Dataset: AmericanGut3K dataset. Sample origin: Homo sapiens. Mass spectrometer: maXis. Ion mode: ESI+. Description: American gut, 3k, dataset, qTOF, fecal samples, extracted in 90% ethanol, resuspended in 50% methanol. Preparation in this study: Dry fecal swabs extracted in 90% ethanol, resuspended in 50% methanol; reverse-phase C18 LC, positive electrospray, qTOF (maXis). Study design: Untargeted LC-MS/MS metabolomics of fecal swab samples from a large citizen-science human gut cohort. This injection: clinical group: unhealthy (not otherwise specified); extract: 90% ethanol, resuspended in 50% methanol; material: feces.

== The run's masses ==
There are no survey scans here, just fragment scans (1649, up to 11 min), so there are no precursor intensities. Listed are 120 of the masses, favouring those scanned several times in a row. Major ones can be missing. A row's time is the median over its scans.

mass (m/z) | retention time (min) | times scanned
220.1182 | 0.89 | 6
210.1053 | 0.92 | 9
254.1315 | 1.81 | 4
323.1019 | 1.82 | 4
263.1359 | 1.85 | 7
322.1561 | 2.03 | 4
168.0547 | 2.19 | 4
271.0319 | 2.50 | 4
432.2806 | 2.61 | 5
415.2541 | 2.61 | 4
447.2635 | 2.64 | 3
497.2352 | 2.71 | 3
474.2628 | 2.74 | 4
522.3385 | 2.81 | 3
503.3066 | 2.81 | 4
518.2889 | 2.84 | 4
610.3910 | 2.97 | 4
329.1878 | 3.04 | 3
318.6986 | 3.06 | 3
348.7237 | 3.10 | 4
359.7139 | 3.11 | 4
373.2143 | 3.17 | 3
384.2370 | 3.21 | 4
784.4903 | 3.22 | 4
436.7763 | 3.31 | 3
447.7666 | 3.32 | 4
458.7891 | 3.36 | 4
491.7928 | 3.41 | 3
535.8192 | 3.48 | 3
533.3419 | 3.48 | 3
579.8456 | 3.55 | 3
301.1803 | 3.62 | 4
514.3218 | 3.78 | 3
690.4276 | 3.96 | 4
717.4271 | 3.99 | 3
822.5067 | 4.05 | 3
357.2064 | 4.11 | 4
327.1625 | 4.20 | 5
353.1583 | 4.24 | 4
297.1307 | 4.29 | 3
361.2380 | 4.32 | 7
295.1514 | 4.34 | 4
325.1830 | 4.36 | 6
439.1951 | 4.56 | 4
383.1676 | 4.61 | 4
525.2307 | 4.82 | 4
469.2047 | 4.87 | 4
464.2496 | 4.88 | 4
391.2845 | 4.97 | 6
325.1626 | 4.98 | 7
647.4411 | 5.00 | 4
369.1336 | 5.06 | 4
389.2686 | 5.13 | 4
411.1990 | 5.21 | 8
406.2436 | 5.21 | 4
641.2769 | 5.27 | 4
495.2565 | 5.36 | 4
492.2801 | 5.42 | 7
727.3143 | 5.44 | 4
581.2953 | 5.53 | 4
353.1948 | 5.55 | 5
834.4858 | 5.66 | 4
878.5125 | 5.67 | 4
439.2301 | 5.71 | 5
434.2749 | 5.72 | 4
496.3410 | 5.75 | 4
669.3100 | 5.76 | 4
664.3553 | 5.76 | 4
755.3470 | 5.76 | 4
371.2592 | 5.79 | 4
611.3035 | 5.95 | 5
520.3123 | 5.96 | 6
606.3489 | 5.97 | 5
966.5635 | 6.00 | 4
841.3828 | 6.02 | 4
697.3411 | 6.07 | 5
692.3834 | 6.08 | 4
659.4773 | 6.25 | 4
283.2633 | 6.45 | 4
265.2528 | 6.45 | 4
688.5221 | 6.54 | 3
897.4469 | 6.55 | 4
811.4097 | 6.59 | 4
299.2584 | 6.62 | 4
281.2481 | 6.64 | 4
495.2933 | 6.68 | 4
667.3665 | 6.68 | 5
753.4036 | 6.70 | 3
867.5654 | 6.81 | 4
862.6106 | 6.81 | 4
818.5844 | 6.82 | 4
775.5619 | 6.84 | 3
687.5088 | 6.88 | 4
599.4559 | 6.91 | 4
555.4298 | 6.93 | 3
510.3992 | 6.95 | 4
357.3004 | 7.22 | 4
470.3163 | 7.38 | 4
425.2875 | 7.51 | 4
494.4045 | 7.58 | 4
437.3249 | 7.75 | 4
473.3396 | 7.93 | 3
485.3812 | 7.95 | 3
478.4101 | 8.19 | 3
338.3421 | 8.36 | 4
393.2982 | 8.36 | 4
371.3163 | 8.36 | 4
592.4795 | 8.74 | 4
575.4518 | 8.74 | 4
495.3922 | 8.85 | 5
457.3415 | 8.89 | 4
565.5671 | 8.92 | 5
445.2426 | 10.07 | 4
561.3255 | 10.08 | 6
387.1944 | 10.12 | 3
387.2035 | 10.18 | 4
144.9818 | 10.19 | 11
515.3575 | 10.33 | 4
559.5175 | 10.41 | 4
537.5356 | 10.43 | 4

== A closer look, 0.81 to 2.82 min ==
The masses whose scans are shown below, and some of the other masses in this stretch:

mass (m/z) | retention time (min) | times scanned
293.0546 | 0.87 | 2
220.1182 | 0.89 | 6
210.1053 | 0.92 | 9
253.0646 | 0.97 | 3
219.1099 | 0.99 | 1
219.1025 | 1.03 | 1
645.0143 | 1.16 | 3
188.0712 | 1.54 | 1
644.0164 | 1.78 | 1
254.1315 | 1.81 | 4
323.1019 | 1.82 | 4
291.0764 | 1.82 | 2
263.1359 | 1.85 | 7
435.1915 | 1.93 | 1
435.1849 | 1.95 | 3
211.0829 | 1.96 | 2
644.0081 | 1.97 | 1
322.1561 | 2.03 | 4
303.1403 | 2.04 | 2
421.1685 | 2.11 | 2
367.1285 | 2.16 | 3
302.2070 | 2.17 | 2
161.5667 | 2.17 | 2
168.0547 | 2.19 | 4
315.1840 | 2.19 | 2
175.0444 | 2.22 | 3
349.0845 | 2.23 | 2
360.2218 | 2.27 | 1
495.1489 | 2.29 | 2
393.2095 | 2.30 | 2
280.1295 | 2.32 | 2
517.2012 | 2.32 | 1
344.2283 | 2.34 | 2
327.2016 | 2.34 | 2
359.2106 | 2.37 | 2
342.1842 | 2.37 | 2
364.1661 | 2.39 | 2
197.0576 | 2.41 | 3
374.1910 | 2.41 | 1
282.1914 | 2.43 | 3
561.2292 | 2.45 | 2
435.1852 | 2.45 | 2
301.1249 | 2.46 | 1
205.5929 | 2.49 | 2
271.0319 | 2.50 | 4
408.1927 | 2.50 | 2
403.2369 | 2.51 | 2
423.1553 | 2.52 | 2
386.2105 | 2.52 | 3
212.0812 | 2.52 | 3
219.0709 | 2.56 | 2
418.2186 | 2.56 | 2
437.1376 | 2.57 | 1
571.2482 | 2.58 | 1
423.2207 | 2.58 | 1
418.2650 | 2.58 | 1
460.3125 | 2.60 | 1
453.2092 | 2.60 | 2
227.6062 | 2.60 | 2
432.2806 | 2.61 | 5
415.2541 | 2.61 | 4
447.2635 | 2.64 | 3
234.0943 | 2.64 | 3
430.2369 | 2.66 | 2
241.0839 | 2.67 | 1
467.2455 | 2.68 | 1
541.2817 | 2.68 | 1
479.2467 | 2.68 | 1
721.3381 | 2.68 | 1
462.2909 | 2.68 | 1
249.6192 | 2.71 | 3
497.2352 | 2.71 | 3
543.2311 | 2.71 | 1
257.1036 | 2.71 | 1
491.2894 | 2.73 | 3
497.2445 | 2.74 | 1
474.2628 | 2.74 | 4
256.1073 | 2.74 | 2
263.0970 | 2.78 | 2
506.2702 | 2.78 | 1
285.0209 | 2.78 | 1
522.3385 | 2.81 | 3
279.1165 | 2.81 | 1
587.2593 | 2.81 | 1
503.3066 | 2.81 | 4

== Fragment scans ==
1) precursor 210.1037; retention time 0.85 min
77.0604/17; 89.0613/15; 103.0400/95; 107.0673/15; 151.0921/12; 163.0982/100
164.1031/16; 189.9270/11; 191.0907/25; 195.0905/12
No confident match or formula.

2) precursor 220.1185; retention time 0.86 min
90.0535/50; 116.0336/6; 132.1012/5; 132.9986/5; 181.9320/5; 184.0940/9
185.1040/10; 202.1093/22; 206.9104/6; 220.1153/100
Fragments with one fitting formula: 116.0336 C4H6NO3+.

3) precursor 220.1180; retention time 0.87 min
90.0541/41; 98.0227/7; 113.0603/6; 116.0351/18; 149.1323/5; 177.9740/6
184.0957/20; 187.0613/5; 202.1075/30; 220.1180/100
[M+H]+ of C9H17NO5, probably pantothenic acid, CC(C)(CO)C(O)C(=O)NCCC(=O)O. Confidence 0.87. Likely class: Organooxygen compounds.
Peak assignments:
  90.0541: C3H8NO2+
  98.0227: C4H4NO2+
  113.0603: C6H9O2+
  184.0957: C9H14NO3+ (2 H2O lost)
  202.1075: C9H16NO4+ (H2O lost)
  220.1180: C9H18NO5+ (precursor)
Candidates for C9H17NO5 [M+H]+, with the chance of each:
  pantothenic acid, CC(C)(CO)C(O)C(=O)NCCC(=O)O: 0.87
  something else: 0.13

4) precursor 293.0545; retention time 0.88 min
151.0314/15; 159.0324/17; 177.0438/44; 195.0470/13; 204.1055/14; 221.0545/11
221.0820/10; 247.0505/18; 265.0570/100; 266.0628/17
Best ion formula, uncertain: C16H9N2O4+. This scan alone may not settle the call.

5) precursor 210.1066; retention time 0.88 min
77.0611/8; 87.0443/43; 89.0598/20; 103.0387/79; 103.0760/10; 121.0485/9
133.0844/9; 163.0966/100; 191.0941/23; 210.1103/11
Fragments with one fitting formula: 103.0387 C4H7O3+.

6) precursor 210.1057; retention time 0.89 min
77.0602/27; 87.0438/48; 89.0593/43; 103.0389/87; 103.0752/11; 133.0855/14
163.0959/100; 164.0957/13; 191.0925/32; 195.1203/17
No confident match or formula.

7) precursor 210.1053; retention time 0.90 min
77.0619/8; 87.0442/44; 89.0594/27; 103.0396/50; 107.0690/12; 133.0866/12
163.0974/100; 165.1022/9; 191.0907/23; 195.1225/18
Not annotated.

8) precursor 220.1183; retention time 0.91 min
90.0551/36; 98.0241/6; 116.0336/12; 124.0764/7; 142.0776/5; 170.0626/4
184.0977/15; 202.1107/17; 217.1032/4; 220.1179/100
Tentatively pantothenic acid, CC(C)(CO)C(O)C(=O)NCCC(=O)O (C9H17NO5, [M+H]+). This scan alone may not settle the call. Confidence 0.54.
Peak assignments:
  90.0551: C3H8NO2+
  98.0241: C4H4NO2+
  116.0336: C4H6NO3+
  124.0764: C7H10NO+
  220.1179: C9H18NO5+ (precursor)
Candidates for C9H17NO5 [M+H]+, with the chance of each:
  pantothenic acid, CC(C)(CO)C(O)C(=O)NCCC(=O)O: 0.54
  something else: 0.46

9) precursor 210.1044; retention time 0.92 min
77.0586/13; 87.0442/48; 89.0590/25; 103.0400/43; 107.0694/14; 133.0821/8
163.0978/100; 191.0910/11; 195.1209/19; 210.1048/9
No confident match or formula.

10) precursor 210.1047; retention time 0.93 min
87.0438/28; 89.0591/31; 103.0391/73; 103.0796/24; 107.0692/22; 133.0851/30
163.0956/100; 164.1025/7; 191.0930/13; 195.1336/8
Unknown.

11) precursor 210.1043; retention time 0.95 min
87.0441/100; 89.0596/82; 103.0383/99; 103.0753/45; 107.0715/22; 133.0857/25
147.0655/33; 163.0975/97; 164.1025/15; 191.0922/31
Unknown.

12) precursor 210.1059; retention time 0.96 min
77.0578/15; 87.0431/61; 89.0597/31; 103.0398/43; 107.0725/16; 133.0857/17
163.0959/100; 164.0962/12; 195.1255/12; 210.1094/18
Not annotated.

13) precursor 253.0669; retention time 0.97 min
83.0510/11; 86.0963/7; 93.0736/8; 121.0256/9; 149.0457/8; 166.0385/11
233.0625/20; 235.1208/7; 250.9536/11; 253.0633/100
Precursor loses C5H8O4 to 121.0256.

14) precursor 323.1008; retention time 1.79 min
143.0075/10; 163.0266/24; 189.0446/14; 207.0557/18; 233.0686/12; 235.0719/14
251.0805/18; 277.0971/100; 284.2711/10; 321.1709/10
Likely formula C18H14N2O4 ([M+H]+, ion C18H15N2O4+). This scan alone may not settle the call. Confidence 0.70.
Peak assignments:
  143.0075: C4H3N2O4+
  163.0266: C8H5NO3+•
  207.0557: C13H7N2O+
  233.0686: C12H11NO4+•
  235.0719: C11H11N2O4+ (C7H4 lost)
  251.0805: C15H11N2O2+ (C3H4O2 lost)
  277.0971: C17H13N2O2+ (CH2O2 lost)

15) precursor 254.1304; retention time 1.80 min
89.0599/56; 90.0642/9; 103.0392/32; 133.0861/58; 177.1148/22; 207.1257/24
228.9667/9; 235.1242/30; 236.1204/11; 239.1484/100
Precursor loses H2O to 236.1204.

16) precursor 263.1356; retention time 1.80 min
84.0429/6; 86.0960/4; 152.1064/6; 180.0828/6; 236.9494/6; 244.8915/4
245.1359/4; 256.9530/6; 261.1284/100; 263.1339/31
Best ion formula, uncertain: C12H20N2NaO3+. Another ion of the same compound would help confirm this.

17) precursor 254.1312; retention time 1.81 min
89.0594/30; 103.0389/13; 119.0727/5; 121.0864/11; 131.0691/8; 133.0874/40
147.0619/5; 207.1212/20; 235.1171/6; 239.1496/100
Not annotated.

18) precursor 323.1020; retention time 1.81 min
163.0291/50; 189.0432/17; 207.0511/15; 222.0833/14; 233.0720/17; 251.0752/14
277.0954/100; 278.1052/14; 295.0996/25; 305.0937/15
Reads as metal adduct ion. Confidence 0.51.

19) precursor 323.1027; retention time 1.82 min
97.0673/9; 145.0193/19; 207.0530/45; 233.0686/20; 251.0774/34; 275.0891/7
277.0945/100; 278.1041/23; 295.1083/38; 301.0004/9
Best ion formula, uncertain: C18H15N2O4+. This scan alone may not settle the call.

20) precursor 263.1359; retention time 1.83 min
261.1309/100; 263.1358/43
Best ion formula, uncertain: C12H20N2NaO3+. Another ion of the same compound would help confirm this.

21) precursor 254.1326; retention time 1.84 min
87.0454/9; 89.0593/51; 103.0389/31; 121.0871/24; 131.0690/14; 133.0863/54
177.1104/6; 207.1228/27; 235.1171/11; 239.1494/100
Fragments with one fitting formula: 89.0593 C4H9O2+. Possible markers: 89.0593 (polyethylene glycol unit).

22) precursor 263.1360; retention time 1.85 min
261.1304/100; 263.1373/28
Best ion formula, uncertain: C12H20N2NaO3+. Another ion of the same compound would help confirm this.

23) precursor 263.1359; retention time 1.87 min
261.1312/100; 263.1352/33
Best ion formula, uncertain: C12H20N2NaO3+. Another ion of the same compound would help confirm this.

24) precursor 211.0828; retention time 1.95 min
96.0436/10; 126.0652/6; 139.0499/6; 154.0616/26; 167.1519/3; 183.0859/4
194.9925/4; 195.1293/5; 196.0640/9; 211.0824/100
[M+H]+ of C8H10N4O3; a weak lead is 1,3,7-trimethyluric acid, Cn1c(=O)c2c(nc(O)n2C)n(C)c1=O or something close to it. Confidence 0.63.
Peak assignments:
  96.0436: C5H6NO+
  126.0652: C5H8N3O+ (C3H3NO2 lost)
  139.0499: C6H7N2O2+ (C2H4N2O lost)
  154.0616: C6H8N3O2+ (C2H3NO lost)
  211.0824: C8H11N4O3+ (precursor)
Candidates for C8H10N4O3 [M+H]+, with the chance of each:
  1,3,7-trimethyluric acid, Cn1c(=O)c2c(nc(O)n2C)n(C)c1=O: 0.43
  1,3,9-trimethyluric acid, Cn1c(=O)c2[nH]c(=O)n(C)c2n(C)c1=O: 0.23
  1,7,9-trimethyl-3H-purine-2,6,8-trione, Cn1c(=O)[nH]c2c(c1=O)n(C)c(=O)n2C: 0.12
  something else: 0.22

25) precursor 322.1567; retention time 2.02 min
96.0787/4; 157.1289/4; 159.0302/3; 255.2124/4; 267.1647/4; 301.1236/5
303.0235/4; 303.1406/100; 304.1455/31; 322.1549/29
Best ion formula, uncertain: C19H20N3O2+. This scan alone may not settle the call.

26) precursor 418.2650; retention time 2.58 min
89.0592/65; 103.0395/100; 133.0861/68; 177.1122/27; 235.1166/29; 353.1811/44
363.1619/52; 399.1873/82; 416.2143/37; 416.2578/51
Fragments with one fitting formula: 103.0395 C4H7O3+, 89.0592 C4H9O2+. Possible markers: 89.0592 (polyethylene glycol unit).

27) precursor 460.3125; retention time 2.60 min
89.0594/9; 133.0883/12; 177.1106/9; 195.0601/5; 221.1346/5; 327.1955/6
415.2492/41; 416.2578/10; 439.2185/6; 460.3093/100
Best ion formula, uncertain: C20H46NO10+. This scan alone may not settle the call.

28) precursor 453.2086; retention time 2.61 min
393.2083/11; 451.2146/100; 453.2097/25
The ion is C18H38KO10+. Another ion of the same compound would help confirm this. Some main peaks are unassigned, so the spectrum may be mixed.

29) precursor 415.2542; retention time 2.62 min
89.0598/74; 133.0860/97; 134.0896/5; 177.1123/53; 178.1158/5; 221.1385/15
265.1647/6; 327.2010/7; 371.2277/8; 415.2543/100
C18H38O10, seen as [M+H]+. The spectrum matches Nonaethylene glycol, OCCOCCOCCOCCOCCOCCOCCOCCOCCO (MSI level 2). Compound class: Organooxygen compounds.
Peak assignments:
  89.0598: C4H9O2+ from *CCOCCO
  221.1385: C10H21O5+ from *CCOCCOCCOCCOCCO
  265.1647: C12H25O6+ from *CCOCCOCCOCCOCCOCCO
  327.2010: C14H31O8+ from *OCCOCCOCCOCCOCCOCCOCCO
  371.2277: C16H35O9+ (C2H4O lost)
  415.2543: C18H39O10+ (precursor)

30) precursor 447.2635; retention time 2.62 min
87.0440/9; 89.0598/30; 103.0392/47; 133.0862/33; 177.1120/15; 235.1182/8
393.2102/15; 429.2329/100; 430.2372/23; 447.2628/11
Fragments with one fitting formula: 103.0392 C4H7O3+, 89.0598 C4H9O2+, 87.0440 C4H7O2+. Possible markers: 89.0598 (polyethylene glycol unit).

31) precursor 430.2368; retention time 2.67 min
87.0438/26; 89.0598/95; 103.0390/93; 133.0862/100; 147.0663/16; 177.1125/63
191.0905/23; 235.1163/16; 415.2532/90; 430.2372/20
Fragments with one fitting formula: 103.0390 C4H7O3+, 89.0598 C4H9O2+, 87.0438 C4H7O2+. Possible markers: 89.0598 (polyethylene glycol unit).

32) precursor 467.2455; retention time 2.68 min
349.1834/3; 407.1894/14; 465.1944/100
Best ion formula, uncertain: C19H40NaO11+. Another ion of the same compound would help confirm this. Some main peaks are unassigned, so the spectrum may be mixed.

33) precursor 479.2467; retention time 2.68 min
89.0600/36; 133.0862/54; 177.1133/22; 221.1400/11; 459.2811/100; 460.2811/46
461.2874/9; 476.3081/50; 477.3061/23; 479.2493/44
Fragments with one fitting formula: 89.0600 C4H9O2+. Possible markers: 89.0600 (polyethylene glycol unit).

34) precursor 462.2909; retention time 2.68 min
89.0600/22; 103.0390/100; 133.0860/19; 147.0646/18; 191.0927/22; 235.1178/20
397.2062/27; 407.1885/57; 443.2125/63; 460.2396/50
Best ion formula, uncertain: C19H44NO11+. Confidence 0.80.
Peak assignments:
  89.0600: C4H9O2+
  103.0390: C4H7O3+
  147.0646: C6H11O4+
  191.0927: C11H13NO2+•
  235.1178: C10H19O6+

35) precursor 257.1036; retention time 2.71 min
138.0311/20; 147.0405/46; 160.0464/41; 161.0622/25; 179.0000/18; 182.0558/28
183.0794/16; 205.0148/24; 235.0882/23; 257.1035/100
Unassigned.

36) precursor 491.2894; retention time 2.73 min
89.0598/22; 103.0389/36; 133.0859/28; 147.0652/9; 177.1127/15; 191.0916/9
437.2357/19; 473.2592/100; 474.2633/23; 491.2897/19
Best ion formula, uncertain: C28H44O5P+. This spectrum alone may not be enough to confirm it.

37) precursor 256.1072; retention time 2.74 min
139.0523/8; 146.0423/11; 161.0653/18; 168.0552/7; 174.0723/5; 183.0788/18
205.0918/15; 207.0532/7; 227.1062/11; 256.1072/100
Not annotated.

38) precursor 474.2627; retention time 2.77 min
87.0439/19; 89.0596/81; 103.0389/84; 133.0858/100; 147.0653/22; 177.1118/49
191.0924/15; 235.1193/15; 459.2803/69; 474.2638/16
Fragments with one fitting formula: 103.0389 C4H7O3+, 89.0596 C4H9O2+, 87.0439 C4H7O2+. Possible markers: 89.0596 (polyethylene glycol unit). Formula candidates: C23H41NO7P+, score 0.29; C22H40N3O6S+, score 0.08.

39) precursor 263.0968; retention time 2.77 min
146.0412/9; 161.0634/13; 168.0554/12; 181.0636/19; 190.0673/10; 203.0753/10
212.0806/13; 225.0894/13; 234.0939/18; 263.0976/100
Precursor loses C2H4O2 to 203.0753.

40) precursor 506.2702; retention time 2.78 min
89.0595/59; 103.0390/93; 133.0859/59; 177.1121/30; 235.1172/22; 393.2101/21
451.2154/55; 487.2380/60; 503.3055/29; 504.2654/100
Fragments with one fitting formula: 103.0390 C4H7O3+, 89.0595 C4H9O2+. Possible markers: 89.0595 (polyethylene glycol unit).

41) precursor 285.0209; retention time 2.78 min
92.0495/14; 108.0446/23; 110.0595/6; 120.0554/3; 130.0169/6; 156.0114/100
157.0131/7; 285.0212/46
[M+H]+ of C10H9ClN4O2S, probably Sulfachloropyridazine, Nc1ccc(S(=O)(=O)Nc2ccc(Cl)nn2)cc1. Confidence 0.90. Likely class: Benzene and substituted derivatives.
Peak assignments:
  92.0495: C6H6N+ from *c1ccc(N)cc1
  108.0446: C6H6NO+
  110.0595: C6H8NO+
  130.0169: C4H5ClN3+ from *Nc1ccc(Cl)nn1
  156.0114: C6H6NO2S+ from *S(=O)(=O)c1ccc(N)cc1
  285.0212: C10H10ClN4O2S+ (precursor)
Candidates for C10H9ClN4O2S [M+H]+, with the chance of each:
  Sulfachloropyridazine, Nc1ccc(S(=O)(=O)Nc2ccc(Cl)nn2)cc1: 0.90
  Sulfaclozine, Nc1ccc(S(=O)(=O)Nc2cncc(Cl)n2)cc1: 0.04
  something else: 0.06

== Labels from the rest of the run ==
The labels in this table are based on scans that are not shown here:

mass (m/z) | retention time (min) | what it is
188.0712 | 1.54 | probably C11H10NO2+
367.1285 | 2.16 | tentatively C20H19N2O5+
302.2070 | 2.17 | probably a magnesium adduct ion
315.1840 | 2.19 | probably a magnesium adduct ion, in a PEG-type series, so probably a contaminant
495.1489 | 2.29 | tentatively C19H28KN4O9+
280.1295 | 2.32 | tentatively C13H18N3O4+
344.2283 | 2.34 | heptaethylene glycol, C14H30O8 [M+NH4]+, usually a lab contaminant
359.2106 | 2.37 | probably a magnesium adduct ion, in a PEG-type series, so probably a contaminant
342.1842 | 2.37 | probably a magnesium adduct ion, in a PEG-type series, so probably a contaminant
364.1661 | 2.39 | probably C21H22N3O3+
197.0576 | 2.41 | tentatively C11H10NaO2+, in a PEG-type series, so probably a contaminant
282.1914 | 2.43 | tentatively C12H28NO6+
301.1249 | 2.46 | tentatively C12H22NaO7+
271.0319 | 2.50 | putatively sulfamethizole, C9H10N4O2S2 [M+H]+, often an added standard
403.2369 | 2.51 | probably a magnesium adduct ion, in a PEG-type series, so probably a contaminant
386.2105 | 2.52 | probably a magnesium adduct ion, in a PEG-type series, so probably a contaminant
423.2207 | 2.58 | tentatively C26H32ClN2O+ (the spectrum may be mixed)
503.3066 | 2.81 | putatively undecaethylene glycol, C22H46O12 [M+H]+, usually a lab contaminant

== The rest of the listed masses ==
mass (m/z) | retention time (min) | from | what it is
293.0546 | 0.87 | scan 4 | tentatively C16H9N2O4+
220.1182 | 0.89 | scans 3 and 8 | likely pantothenic acid, C9H17NO5 [M+H]+
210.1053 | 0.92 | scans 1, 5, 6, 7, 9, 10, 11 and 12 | unknown
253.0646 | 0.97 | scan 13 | unknown
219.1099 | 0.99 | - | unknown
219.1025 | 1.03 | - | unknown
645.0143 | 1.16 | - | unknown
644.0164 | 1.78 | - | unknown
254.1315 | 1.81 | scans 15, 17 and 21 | unknown
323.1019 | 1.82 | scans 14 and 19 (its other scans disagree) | probably C18H14N2O4 [M+H]+
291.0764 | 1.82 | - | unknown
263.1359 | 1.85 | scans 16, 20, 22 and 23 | tentatively C12H20N2NaO3+
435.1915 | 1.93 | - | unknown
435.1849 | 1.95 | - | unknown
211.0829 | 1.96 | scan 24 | tentatively 1,3,7-trimethyluric acid or an isomer, C8H10N4O3 [M+H]+
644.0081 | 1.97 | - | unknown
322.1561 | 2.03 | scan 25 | tentatively C19H20N3O2+
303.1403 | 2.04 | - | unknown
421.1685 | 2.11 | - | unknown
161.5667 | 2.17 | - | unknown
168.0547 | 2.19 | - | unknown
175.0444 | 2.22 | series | probably a PEG-type polymer or detergent, in a series with steps of C2H4O
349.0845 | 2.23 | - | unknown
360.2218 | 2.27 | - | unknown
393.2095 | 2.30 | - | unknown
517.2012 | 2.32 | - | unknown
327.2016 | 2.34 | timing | probably [M+H]+ of the molecule that gives 344.2283 (heptaethylene glycol), usually a lab contaminant
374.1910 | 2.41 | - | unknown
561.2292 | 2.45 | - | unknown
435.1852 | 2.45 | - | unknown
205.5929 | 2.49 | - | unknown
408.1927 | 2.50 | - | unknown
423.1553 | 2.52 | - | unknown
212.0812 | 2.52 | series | probably a PEG-type polymer or detergent, in a series with steps of C2H4O
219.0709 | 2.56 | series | probably a PEG-type polymer or detergent, in a series with steps of C2H4O
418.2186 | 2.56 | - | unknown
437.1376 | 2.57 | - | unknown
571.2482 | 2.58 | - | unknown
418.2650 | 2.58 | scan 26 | unknown
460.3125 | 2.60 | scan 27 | tentatively C20H46NO10+
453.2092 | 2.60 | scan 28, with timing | probably [M+K]+ of the molecule that gives 415.2541 (putatively Nonaethylene glycol), usually a lab contaminant
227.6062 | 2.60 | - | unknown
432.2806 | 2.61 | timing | probably [M+NH4]+ of the molecule that gives 415.2541 (putatively Nonaethylene glycol), usually a lab contaminant
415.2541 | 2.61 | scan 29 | putatively Nonaethylene glycol, C18H38O10 [M+H]+, usually a lab contaminant
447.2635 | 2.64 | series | probably a PEG-type polymer or detergent, in a series with steps of C2H4O
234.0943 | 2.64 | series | probably a PEG-type polymer or detergent, in a series with steps of C2H4O
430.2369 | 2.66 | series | probably a PEG-type polymer or detergent, in a series with steps of C2H4O
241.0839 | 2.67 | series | probably a PEG-type polymer or detergent, in a series with steps of C2H4O
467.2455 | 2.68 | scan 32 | tentatively C19H40NaO11+ (the spectrum may be mixed)
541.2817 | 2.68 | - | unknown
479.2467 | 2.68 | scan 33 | unknown
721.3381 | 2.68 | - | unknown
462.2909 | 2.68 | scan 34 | tentatively C19H44NO11+
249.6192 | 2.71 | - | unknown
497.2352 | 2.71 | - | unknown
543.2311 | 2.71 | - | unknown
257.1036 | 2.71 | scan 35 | unknown
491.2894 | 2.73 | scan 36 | tentatively C28H44O5P+, in a PEG-type series, so probably a contaminant
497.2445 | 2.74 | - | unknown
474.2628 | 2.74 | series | probably a PEG-type polymer or detergent, in a series with steps of C2H4O
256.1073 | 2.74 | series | probably a PEG-type polymer or detergent, in a series with steps of C2H4O
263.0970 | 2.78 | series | probably a PEG-type polymer or detergent, in a series with steps of C2H4O
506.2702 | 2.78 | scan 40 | unknown
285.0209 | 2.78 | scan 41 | likely Sulfachloropyridazine, C10H9ClN4O2S [M+H]+, often an added standard
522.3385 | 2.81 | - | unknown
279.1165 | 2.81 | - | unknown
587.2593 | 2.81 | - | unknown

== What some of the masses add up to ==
- At 2.34 min, 2 masses probably come from one molecule, heptaethylene glycol (C14H30O8), usually a lab contaminant: 344.2283 [M+NH4]+ and 327.2016 [M+H]+.
- At 2.61 min, 3 masses probably come from one molecule, putatively Nonaethylene glycol (C18H38O10), usually a lab contaminant: 415.2541 [M+H]+, 432.2806 [M+NH4]+ and 453.2092 [M+K]+.